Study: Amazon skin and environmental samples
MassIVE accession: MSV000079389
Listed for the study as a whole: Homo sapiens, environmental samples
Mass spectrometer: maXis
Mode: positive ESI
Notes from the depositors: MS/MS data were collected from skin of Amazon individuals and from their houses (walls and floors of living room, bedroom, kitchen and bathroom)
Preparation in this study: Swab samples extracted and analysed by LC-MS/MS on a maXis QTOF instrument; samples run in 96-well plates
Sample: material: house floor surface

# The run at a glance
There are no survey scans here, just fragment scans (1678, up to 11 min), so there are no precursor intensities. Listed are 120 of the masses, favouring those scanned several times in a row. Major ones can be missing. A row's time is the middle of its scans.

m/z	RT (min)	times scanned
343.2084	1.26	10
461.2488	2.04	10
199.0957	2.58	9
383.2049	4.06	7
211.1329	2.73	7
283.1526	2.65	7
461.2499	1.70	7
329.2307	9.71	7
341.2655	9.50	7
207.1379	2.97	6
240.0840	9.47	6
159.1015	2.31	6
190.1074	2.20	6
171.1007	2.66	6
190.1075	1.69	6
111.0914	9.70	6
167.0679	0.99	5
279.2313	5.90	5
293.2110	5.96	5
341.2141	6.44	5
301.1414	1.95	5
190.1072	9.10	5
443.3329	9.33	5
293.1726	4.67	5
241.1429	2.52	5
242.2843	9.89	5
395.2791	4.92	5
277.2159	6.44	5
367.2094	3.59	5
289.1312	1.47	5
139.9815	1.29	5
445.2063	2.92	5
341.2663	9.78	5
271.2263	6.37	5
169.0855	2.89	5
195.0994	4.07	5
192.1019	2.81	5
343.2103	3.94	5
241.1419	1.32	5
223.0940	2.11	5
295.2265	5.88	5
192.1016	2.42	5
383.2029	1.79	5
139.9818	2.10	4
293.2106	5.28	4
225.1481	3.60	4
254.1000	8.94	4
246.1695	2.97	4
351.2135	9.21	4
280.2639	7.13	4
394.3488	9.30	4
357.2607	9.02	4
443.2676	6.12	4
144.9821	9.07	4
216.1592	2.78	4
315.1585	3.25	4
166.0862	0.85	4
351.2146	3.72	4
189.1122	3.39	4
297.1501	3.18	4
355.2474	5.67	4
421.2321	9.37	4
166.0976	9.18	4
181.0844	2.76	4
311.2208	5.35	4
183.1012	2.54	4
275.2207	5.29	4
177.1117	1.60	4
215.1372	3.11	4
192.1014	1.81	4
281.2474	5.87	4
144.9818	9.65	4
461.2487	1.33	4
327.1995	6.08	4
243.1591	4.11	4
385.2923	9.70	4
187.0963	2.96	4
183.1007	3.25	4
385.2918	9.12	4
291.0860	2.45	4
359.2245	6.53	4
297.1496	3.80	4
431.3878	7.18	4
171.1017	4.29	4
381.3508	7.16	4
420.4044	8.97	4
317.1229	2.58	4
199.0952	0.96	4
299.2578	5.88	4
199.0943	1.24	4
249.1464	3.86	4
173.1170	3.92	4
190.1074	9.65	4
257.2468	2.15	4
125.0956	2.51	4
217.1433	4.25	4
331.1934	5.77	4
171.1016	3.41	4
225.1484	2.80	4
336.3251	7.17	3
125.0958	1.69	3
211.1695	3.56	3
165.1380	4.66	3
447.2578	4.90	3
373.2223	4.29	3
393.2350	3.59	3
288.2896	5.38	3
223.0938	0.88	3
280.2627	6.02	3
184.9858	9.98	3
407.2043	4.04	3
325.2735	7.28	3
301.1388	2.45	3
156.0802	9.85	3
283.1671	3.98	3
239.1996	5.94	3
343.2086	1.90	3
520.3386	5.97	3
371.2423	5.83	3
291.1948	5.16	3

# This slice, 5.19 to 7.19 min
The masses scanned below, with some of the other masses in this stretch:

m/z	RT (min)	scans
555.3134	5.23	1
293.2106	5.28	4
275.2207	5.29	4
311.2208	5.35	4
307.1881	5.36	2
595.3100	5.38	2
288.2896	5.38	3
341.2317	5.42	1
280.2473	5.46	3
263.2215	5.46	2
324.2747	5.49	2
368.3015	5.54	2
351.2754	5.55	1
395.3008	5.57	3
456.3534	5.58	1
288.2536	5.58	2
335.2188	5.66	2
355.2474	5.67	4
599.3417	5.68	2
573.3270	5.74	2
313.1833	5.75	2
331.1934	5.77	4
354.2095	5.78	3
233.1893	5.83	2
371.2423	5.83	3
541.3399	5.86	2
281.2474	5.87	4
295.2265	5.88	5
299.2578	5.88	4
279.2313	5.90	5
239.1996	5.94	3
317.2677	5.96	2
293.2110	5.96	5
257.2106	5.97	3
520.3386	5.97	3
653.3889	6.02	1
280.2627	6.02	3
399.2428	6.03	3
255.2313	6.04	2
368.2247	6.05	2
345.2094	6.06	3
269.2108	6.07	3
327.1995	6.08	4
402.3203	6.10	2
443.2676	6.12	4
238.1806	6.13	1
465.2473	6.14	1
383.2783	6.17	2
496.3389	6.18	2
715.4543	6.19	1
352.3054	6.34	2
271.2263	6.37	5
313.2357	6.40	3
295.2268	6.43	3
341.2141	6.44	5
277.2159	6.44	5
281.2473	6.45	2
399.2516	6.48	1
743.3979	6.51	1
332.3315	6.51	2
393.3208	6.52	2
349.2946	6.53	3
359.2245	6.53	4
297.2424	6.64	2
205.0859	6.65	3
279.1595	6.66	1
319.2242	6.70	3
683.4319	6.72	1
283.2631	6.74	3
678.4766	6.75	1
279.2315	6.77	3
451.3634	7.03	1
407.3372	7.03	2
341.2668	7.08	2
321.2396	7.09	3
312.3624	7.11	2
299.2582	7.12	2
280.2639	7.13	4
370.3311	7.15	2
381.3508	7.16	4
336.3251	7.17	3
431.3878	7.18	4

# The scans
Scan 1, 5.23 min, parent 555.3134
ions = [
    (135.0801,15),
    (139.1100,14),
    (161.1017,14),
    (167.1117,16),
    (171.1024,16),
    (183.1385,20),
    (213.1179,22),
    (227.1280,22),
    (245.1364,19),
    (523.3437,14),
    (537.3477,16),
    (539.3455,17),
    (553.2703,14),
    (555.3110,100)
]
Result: Ion formula probably C27H48NaO10+. This ion alone may not settle the call.

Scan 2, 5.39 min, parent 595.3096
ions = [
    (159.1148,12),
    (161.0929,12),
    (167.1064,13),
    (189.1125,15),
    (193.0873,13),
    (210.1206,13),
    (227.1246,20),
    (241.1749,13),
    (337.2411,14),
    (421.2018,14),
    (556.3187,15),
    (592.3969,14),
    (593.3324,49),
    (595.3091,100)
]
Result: No formula scored well. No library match.

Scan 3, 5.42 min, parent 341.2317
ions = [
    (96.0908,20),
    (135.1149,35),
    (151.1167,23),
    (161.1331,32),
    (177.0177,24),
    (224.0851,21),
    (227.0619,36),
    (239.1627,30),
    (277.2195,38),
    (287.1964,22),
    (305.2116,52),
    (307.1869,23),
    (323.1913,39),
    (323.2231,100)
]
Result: Ion formula probably C19H33O5+. Much of the strong signal is not assigned to this ion.

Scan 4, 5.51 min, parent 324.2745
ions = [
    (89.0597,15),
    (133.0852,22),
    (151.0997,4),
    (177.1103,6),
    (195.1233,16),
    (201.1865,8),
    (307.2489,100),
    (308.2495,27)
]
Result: Likely formula C16H34O5 ([M+NH4]+, ion C16H38NO5+). (p = 0.97). Class: Organooxygen compounds.
Candidates for C16H34O5 [M+NH4]+, with the chance of each: 47% CCCCCCCCOCCOCCOCCOCCO; 11% 2-[2-[2-[2-(6-methylheptoxy)ethoxy]ethoxy]ethoxy]ethanol, CC(C)CCCCCOCCOCCOCCOCCO; 9% 2-[2-[2-[2-(5-methylheptoxy)ethoxy]ethoxy]ethoxy]ethanol, CCC(C)CCCCOCCOCCOCCOCCO; 6% 2-[2-[2-[2-(3-methylheptoxy)ethoxy]ethoxy]ethoxy]ethanol, CCCCC(C)CCOCCOCCOCCOCCO; 27% none of these
Peaks: 89.0597 = C4H9O2+; 133.0852 = C6H13O3+; 195.1233 = C8H19O5+ (loss of C8H19N); 307.2489 = C16H35O5+ (loss of NH3)

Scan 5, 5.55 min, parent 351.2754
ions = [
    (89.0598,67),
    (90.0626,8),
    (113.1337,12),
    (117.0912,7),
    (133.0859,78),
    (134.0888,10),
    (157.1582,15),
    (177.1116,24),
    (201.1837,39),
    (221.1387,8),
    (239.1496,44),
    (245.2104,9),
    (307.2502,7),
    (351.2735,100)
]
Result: Likely formula C18H38O6 ([M+H]+, ion C18H39O6+). (p = 0.98).
Candidates for C18H38O6 [M+H]+, with the chance of each: 27% 3,6,9,12,15-Pentaoxatricosan-1-ol, CCCCCCCCOCCOCCOCCOCCOCCO; 73% none of these
Peaks: 89.0598 = C4H9O2+; 117.0912 = C6H13O2+; 133.0859 = C6H13O3+; 157.1582 = C10H21O+ (loss of C8H18O5); 177.1116 = C8H17O4+ (loss of C10H22O2); 201.1837 = C12H25O2+ (loss of C6H14O4); 221.1387 = C10H21O5+ (loss of C8H18O); 239.1496 = C10H23O6+ (loss of C8H16); 245.2104 = C14H29O3+ (loss of C4H10O3); 351.2735 = C18H39O6+ precursor

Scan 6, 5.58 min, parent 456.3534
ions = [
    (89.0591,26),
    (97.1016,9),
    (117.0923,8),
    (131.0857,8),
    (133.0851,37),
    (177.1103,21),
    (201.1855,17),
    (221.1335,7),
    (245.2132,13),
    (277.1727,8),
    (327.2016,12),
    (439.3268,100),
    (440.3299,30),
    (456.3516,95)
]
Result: Likely formula C22H46O8 ([M+NH4]+, ion C22H50NO8+). (p = 0.94). Class: Organooxygen compounds.
Candidates for C22H46O8 [M+NH4]+, with the chance of each: 27% CCCCCCCCOCCOCCOCCOCCOCCOCCOCCO; 3% CCCCC(CC)COCCOCCOCCOCCOCCOCCOCCO; 70% none of these
Peaks: 89.0591 = C4H9O2+; 97.1016 = C7H13+; 131.0857 = C10H11+; 133.0851 = C6H13O3+; 201.1855 = C12H25O2+; 245.2132 = C17H27N+•; 327.2016 = C14H31O8+ (loss of C8H19N); 439.3268 = C22H47O8+ (loss of NH3); 456.3516 = C22H50NO8+ precursor

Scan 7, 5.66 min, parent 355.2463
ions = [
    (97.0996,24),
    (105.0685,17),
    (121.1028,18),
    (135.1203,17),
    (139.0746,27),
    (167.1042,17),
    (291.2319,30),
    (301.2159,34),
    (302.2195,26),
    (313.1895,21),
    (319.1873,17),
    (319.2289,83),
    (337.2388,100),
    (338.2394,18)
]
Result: Ion formula probably C20H35O5+. (p = 0.85).
Peaks: 139.0746 = C8H11O2+; 291.2319 = C19H31O2+ (loss of CH2O2 + H2O); 301.2159 = C20H29O2+ (loss of 3 H2O); 319.2289 = C20H31O3+ (loss of 2 H2O); 337.2388 = C20H33O4+ (loss of H2O)

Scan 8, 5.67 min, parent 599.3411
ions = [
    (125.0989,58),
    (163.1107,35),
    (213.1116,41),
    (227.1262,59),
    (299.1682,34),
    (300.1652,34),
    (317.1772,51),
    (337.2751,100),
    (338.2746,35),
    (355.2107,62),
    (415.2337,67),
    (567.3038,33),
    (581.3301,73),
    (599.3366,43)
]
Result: Losses from the precursor: H2O to 581.3301. No formula scored well. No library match.

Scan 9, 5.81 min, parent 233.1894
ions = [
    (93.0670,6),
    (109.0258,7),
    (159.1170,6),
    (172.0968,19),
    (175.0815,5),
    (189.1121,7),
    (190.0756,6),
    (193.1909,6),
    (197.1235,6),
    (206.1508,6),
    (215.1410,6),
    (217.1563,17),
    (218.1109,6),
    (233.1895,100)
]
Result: Low-mass fragments fit 159.1170 C12H15+. No formula scored well. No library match.

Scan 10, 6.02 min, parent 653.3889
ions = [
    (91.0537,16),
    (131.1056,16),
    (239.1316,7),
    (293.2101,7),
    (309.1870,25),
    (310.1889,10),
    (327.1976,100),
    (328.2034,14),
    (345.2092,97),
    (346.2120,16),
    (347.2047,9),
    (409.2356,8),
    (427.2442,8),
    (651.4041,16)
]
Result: The ion is C36H61O6S2+. (p = 0.95). Class: Benzene and substituted derivatives.
Peaks: 91.0537 = C7H7+; 239.1316 = C10H23O4S+; 293.2101 = C18H29O3+; 309.1870 = C18H29O2S+; 345.2092 = C18H33O4S+; 347.2047 = C21H31O2S+

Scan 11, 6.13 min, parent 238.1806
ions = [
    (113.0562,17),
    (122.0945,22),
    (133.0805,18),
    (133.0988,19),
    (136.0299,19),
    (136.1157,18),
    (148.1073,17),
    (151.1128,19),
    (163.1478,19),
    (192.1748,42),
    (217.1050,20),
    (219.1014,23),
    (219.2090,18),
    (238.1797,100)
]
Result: The ion is C14H24NO2+. Much of the strong signal is not assigned to this ion.

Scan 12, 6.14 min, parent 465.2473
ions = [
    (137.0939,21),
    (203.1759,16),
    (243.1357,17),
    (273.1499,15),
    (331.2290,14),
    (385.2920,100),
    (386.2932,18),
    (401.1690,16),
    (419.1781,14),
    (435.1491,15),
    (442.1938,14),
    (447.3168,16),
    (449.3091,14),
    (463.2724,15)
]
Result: Losses from the precursor: SO3 to 385.2920. No formula scored well. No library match.

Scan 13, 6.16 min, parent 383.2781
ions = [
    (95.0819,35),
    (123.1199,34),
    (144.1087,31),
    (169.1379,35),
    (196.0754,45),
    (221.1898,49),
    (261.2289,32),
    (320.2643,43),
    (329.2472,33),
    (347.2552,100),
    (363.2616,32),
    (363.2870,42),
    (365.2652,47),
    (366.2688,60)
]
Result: Ion formula probably C22H39O5+. This scan alone may not settle the call. Much of the strong signal is not assigned to this ion.

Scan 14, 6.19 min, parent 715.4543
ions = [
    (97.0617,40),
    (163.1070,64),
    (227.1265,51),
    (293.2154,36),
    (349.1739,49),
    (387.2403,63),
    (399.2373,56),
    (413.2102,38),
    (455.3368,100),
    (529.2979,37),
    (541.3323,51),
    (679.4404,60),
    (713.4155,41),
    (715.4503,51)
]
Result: Low-mass fragments fit 163.1070 C6H15N2O3+. No formula scored well. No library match.

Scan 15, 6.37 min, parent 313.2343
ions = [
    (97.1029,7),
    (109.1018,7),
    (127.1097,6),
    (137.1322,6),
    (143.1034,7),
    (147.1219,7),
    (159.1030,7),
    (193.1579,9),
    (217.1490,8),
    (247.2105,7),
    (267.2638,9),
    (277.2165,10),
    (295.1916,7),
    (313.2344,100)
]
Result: Ion formula probably C16H34NaO4+. This ion alone may not settle the call.

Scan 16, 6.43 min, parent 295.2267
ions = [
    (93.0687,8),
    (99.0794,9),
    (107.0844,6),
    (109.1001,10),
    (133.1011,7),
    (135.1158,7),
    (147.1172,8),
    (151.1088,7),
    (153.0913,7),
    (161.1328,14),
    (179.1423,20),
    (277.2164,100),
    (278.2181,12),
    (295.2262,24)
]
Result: [M+H]+ of C18H30O3. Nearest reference: FA 18:3;O; the fit is partial. Compound class: fatty acid.
Peaks: 99.0794 = C6H11O+ (loss of C12H20O2); 133.1011 = C10H13+ (loss of C8H18O3); 147.1172 = C11H15+ (loss of C7H16O3); 161.1328 = C12H17+ (loss of C6H14O3); 179.1423 = C12H19O+ (loss of C6H12O2); 277.2164 = C18H29O2+ (loss of H2O); 295.2262 = C18H31O3+ precursor

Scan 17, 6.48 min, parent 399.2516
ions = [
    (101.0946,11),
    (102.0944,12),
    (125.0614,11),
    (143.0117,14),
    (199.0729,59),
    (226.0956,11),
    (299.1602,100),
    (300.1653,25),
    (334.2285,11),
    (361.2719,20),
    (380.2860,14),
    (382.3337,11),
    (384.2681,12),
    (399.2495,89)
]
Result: [M+H]+ of C18H39O7P; a weak lead is Tri(butoxyethyl)phosphate, CCCCOCCOP(=O)(OCCOCCCC)OCCOCCCC or something close to it. (p = 0.65). Class: Organic phosphoric acids and derivatives.
Candidates for C18H39O7P [M+H]+, with the chance of each: 64% Tri(butoxyethyl)phosphate, CCCCOCCOP(=O)(OCCOCCCC)OCCOCCCC; 5% tris[1-(2-methylpropoxy)ethyl] phosphate, CC(C)COC(C)OP(=O)(OC(C)OCC(C)C)OC(C)OCC(C)C; 31% none of these
Peaks: 199.0729 = C6H16O5P+; 299.1602 = C12H28O6P+ (loss of C6H12O); 399.2495 = C18H40O7P+ precursor

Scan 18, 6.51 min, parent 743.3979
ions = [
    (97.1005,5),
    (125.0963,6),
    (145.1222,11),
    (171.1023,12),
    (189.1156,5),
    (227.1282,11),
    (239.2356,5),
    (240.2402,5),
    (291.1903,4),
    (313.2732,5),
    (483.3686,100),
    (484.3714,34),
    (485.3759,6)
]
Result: A weak lead: PI 25:1;O2, C34H63O15P, [M+H]+. (p = 0.64).
Peaks: 97.1005 = C7H13+; 125.0963 = C8H13O+; 145.1222 = C8H17O2+; 171.1023 = C9H15O3+; 227.1282 = C12H19O4+; 239.2356 = C16H31O+; 313.2732 = C19H37O3+; 483.3686 = C28H51O6+

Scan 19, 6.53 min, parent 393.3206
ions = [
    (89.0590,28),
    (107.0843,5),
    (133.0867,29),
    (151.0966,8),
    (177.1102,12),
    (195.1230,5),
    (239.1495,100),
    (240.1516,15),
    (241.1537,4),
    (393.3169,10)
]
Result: Likely formula C21H44O6 ([M+H]+, ion C21H45O6+). (p = 0.95). Class: Organooxygen compounds.
Candidates for C21H44O6 [M+H]+, with the chance of each: 18% 2-[2-[2-[2-(2-undecoxyethoxy)ethoxy]ethoxy]ethoxy]ethanol, CCCCCCCCCCCOCCOCCOCCOCCOCCO; 12% CCCCCCCCCC(C)OCCOCCOCCOCCOCCO; 70% none of these
Peaks: 151.0966 = C6H15O4+; 195.1230 = C8H19O5+ (loss of C13H26O); 239.1495 = C10H23O6+ (loss of C11H22); 393.3169 = C21H45O6+ precursor

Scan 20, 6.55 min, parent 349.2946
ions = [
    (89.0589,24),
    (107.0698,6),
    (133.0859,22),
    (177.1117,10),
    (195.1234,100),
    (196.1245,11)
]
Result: Likely formula C19H40O5 ([M+H]+, ion C19H41O5+). (p = 0.96).
Candidates for C19H40O5 [M+H]+, with the chance of each: 7% 2-[2-[2-(2-undecoxyethoxy)ethoxy]ethoxy]ethanol, CCCCCCCCCCCOCCOCCOCCOCCO; 6% 2-[2-[2-(2-undecan-2-yloxyethoxy)ethoxy]ethoxy]ethanol, CCCCCCCCCC(C)OCCOCCOCCOCCO; 87% none of these
Peaks: 107.0698 = C4H11O3+; 195.1234 = C8H19O5+ (loss of C11H22)

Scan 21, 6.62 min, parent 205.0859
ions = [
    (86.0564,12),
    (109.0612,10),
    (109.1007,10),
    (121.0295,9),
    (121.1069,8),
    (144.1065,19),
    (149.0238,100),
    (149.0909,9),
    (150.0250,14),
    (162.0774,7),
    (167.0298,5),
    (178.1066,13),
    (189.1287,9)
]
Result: The ion is C12H13O3+. (p = 0.98).
Peaks: 149.0238 = C8H5O3+ (loss of C4H8)

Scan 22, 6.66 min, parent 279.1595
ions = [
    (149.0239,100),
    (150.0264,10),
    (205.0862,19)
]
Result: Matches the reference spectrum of Dibutyl phthalate. Formula C16H22O4, ion [M+H]+, structure CCCCOC(=O)c1ccccc1C(=O)OCCCC. Ambiguous: Diisobutyl phthalate (CC(C)COC(=O)c1ccccc1C(=O)OCC(C)C) fits too. Class: Benzenoids / Benzene and substituted derivatives.
Peaks: 149.0239 = C8H5O3+ (loss of C8H18O); 205.0862 = C12H13O3+ (loss of C4H10O)

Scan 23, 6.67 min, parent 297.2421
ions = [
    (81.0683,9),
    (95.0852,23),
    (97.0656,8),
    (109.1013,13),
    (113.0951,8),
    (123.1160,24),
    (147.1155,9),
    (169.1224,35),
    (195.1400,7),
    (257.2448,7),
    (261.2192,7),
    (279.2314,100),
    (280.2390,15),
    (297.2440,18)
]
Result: The ion is C18H33O3+. (p = 1.00).
Peaks: 95.0852 = C7H11+; 97.0656 = C6H9O+; 109.1013 = C8H13+ (loss of C10H20O3); 113.0951 = C7H13O+ (loss of C11H20O2); 123.1160 = C9H15+ (loss of C9H18O3); 169.1224 = C10H17O2+ (loss of C8H16O); 279.2314 = C18H31O2+ (loss of H2O); 297.2440 = C18H33O3+ precursor

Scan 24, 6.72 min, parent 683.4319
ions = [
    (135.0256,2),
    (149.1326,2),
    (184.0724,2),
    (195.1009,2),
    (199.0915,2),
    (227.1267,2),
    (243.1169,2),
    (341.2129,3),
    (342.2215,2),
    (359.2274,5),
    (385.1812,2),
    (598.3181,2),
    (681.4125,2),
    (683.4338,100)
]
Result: Low-mass fragments fit 149.1326 C11H17+. No formula scored well. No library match.

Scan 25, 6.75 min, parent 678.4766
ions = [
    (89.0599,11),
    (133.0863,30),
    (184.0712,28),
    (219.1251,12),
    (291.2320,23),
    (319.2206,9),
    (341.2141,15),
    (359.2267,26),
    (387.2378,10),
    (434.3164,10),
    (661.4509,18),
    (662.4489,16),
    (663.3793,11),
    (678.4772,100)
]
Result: Losses from the precursor: NH3 to 661.4509. Low-mass fragments fit 133.0863 C6H13O3+, 89.0599 C4H9O2+. Commonly read as 133.0863 (polyethylene glycol unit), 89.0599 (polyethylene glycol unit), though other structures fit. No formula scored well. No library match.

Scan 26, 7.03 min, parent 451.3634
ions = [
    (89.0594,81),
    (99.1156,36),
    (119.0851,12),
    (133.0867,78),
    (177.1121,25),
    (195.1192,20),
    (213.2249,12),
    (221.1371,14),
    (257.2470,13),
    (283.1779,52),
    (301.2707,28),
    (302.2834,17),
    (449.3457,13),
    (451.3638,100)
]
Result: Likely formula C24H50O7 ([M+H]+, ion C24H51O7+).

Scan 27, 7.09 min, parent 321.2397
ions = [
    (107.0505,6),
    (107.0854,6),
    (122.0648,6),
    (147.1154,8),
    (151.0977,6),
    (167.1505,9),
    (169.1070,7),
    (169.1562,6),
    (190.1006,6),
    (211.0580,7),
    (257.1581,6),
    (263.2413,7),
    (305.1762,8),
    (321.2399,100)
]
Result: Ion formula probably C18H34NaO3+. This ion alone may not settle the call.

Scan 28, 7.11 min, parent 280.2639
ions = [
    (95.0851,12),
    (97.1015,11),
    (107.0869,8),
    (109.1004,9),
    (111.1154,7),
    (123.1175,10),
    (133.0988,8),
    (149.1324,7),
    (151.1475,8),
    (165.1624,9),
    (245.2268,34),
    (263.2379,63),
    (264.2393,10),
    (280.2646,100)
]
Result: A weak lead: FA 18:2 amide, C18H33NO, [M+H]+. (p = 0.59).
Peaks: 95.0851 = C7H11+ (loss of C11H23NO); 97.1015 = C7H13+ (loss of C11H21NO); 109.1004 = C8H13+ (loss of C10H21NO); 123.1175 = C9H15+ (loss of C9H19NO); 149.1324 = C11H17+ (loss of C7H17NO); 151.1475 = C11H19+ (loss of C7H15NO); 245.2268 = C18H29+ (loss of H2O + NH3); 263.2379 = C18H31O+ (loss of NH3); 280.2646 = C18H34NO+ precursor

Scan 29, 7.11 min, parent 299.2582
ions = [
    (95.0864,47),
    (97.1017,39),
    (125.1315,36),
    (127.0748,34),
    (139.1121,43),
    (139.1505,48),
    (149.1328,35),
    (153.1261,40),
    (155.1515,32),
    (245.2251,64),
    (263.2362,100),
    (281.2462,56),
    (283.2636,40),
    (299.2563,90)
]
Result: Likely formula C18H34O3 ([M+H]+, ion C18H35O3+).

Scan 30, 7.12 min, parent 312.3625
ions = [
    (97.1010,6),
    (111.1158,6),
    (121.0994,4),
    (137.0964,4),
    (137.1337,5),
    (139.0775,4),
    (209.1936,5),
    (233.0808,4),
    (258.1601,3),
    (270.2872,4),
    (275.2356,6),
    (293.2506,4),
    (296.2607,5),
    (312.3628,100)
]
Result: Ion formula probably C21H46N+.

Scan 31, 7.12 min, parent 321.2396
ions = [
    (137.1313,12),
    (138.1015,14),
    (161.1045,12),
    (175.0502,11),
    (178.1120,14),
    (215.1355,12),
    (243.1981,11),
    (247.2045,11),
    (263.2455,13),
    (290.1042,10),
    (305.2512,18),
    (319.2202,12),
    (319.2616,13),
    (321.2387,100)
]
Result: Comes out with scan 29, and the two masses fit one molecule, C18H34O3, as [M+H]+ there and [M+Na]+ here. That would make the ion C18H34NaO3+.

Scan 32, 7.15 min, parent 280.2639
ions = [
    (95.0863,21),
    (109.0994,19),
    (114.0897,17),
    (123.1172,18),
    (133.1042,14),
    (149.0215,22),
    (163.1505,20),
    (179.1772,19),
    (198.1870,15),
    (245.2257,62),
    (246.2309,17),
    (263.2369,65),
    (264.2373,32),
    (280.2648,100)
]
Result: A weak lead: FA 18:2 amide, C18H33NO, [M+H]+.

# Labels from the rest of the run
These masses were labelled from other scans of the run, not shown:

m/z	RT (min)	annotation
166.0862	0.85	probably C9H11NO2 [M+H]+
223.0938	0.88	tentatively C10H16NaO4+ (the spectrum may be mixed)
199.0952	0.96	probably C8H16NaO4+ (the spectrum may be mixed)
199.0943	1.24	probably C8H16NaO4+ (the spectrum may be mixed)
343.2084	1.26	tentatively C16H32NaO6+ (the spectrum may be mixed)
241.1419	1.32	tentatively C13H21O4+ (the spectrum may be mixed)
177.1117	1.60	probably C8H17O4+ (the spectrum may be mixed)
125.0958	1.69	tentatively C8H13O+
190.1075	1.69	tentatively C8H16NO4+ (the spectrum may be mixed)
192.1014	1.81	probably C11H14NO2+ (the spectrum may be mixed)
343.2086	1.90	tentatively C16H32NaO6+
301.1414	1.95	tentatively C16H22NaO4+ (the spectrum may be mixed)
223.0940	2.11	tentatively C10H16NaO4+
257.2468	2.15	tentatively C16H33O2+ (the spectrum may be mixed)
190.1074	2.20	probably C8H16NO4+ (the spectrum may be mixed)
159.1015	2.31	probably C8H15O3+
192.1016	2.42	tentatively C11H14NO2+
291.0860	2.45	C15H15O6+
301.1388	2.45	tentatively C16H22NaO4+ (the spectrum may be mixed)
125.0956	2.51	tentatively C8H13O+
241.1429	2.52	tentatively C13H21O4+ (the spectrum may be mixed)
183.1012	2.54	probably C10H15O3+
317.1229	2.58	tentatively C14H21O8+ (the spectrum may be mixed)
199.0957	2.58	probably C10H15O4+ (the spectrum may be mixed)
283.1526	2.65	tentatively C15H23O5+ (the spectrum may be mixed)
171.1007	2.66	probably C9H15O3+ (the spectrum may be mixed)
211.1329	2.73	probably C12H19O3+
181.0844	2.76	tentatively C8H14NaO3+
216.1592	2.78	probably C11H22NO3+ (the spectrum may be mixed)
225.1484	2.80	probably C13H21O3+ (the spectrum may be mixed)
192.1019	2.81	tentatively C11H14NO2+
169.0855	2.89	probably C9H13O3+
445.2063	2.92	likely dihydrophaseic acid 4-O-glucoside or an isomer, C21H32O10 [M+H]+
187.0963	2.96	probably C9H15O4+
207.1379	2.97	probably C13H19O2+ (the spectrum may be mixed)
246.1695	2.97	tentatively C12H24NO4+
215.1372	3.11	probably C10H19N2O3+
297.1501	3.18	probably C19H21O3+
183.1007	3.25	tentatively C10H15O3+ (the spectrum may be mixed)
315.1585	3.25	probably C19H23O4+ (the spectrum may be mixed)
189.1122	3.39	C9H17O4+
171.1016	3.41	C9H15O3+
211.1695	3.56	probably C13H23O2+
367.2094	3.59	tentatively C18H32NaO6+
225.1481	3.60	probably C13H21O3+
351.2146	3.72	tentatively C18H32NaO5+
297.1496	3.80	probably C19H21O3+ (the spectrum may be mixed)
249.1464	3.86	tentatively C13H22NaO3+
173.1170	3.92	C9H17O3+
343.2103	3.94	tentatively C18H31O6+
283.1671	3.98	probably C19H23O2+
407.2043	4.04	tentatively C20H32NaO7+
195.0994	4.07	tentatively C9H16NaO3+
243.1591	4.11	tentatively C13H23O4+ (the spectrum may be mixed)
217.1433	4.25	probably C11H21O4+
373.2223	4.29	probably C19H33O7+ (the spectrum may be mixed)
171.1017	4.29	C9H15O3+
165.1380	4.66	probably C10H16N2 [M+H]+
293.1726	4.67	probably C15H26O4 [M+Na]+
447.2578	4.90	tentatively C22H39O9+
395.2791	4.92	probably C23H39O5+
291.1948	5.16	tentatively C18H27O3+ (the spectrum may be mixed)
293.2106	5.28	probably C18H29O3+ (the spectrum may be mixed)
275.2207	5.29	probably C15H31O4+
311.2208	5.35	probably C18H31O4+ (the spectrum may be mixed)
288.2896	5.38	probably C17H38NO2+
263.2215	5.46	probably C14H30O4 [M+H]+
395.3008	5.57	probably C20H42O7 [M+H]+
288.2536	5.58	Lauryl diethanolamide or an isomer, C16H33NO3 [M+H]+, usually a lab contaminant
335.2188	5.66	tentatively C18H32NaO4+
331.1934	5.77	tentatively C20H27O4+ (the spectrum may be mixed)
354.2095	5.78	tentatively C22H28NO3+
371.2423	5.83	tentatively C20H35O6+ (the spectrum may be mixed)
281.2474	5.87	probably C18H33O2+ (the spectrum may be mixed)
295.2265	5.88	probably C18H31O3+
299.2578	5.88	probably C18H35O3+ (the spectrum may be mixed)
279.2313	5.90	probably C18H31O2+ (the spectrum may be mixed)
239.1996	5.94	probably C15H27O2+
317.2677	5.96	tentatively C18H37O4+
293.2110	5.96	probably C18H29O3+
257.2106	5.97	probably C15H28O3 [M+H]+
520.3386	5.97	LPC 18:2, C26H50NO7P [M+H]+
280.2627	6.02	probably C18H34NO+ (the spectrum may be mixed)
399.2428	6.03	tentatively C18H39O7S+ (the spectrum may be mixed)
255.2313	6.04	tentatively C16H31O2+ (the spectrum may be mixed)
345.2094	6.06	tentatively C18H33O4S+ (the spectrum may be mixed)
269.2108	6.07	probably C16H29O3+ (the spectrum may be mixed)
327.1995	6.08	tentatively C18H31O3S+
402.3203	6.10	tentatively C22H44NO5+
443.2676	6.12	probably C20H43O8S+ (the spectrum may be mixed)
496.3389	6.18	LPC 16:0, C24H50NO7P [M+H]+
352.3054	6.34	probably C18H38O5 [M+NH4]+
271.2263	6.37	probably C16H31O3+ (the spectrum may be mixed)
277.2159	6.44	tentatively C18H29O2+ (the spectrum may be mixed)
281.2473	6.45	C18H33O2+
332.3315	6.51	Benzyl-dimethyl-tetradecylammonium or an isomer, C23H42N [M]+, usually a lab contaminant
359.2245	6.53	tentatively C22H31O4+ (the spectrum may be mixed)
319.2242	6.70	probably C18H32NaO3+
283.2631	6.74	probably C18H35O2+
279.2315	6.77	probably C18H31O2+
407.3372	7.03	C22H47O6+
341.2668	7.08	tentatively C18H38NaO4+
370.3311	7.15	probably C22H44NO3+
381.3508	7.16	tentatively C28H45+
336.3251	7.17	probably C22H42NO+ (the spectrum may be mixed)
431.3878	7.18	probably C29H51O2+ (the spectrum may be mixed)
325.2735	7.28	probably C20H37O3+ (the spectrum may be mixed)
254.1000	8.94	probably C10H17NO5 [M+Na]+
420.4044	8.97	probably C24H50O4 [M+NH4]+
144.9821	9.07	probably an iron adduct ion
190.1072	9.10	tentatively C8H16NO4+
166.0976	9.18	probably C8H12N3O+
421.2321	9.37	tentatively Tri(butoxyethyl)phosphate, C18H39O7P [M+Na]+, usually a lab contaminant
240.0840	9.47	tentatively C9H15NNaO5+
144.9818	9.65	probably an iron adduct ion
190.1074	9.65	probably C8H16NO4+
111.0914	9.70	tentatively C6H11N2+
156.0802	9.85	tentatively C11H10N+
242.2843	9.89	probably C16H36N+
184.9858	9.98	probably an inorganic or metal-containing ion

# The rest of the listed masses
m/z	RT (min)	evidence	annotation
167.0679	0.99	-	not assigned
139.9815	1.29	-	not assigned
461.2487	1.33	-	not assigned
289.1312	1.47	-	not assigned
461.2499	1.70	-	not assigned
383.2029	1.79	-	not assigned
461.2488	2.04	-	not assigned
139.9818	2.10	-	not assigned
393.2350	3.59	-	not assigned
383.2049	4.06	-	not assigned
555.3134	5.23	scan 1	tentatively C27H48NaO10+
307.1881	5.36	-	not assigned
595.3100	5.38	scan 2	not assigned
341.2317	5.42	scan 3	tentatively C19H33O5+ (the spectrum may be mixed)
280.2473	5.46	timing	probably [M+NH4]+ of the molecule that gives 263.2215 (C14H30O4)
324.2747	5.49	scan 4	probably C16H34O5 [M+NH4]+
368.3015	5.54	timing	probably [M+NH4]+ of the molecule that gives 351.2754 (C18H38O6)
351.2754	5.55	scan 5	probably C18H38O6 [M+H]+
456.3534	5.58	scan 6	probably C22H46O8 [M+NH4]+
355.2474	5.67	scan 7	tentatively C20H35O5+
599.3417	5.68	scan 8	not assigned
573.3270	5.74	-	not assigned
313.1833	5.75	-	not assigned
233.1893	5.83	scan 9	not assigned
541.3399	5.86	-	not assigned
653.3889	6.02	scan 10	C36H61O6S2+
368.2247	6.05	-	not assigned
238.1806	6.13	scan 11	probably C14H24NO2+ (the spectrum may be mixed)
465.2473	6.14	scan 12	not assigned
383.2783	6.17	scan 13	tentatively C22H39O5+ (the spectrum may be mixed)
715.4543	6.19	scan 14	not assigned
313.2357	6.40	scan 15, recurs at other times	tentatively C16H34NaO4+ (perhaps background, or a peak's tail)
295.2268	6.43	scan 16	tentatively FA 18:3;O or an isomer, C18H30O3 [M+H]+
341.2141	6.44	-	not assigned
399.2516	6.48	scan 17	tentatively Tri(butoxyethyl)phosphate or an isomer, C18H39O7P [M+H]+, usually a lab contaminant
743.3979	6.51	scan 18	tentatively PI 25:1;O2, C34H63O15P [M+H]+
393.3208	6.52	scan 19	probably C21H44O6 [M+H]+
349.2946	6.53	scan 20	probably C19H40O5 [M+H]+
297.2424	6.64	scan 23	C18H33O3+
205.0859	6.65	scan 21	C12H13O3+
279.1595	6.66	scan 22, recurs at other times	putatively Dibutyl phthalate or an isomer, C16H22O4 [M+H]+, usually a lab contaminant (perhaps background, or a peak's tail)
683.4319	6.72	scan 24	not assigned
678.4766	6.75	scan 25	not assigned
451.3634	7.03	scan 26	probably C24H50O7 [M+H]+
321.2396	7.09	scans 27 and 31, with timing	probably [M+Na]+ of the molecule that gives 299.2582 (C18H34O3)
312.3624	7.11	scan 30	tentatively C21H46N+
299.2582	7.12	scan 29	probably C18H34O3 [M+H]+
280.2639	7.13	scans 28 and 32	tentatively FA 18:2 amide, C18H33NO [M+H]+
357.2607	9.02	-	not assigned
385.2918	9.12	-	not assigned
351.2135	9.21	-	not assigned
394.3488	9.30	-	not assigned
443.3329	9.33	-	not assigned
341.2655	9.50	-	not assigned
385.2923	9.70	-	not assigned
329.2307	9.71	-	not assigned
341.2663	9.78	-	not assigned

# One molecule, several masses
- At 5.46 min, 2 masses probably come from one molecule, C14H30O4: 263.2215 [M+H]+ and 280.2473 [M+NH4]+.
- At 5.55 min, 2 masses probably come from one molecule, C18H38O6: 351.2754 [M+H]+ and 368.3015 [M+NH4]+.
- At 7.12 min, 2 masses probably come from one molecule, C18H34O3: 299.2582 [M+H]+ and 321.2396 [M+Na]+.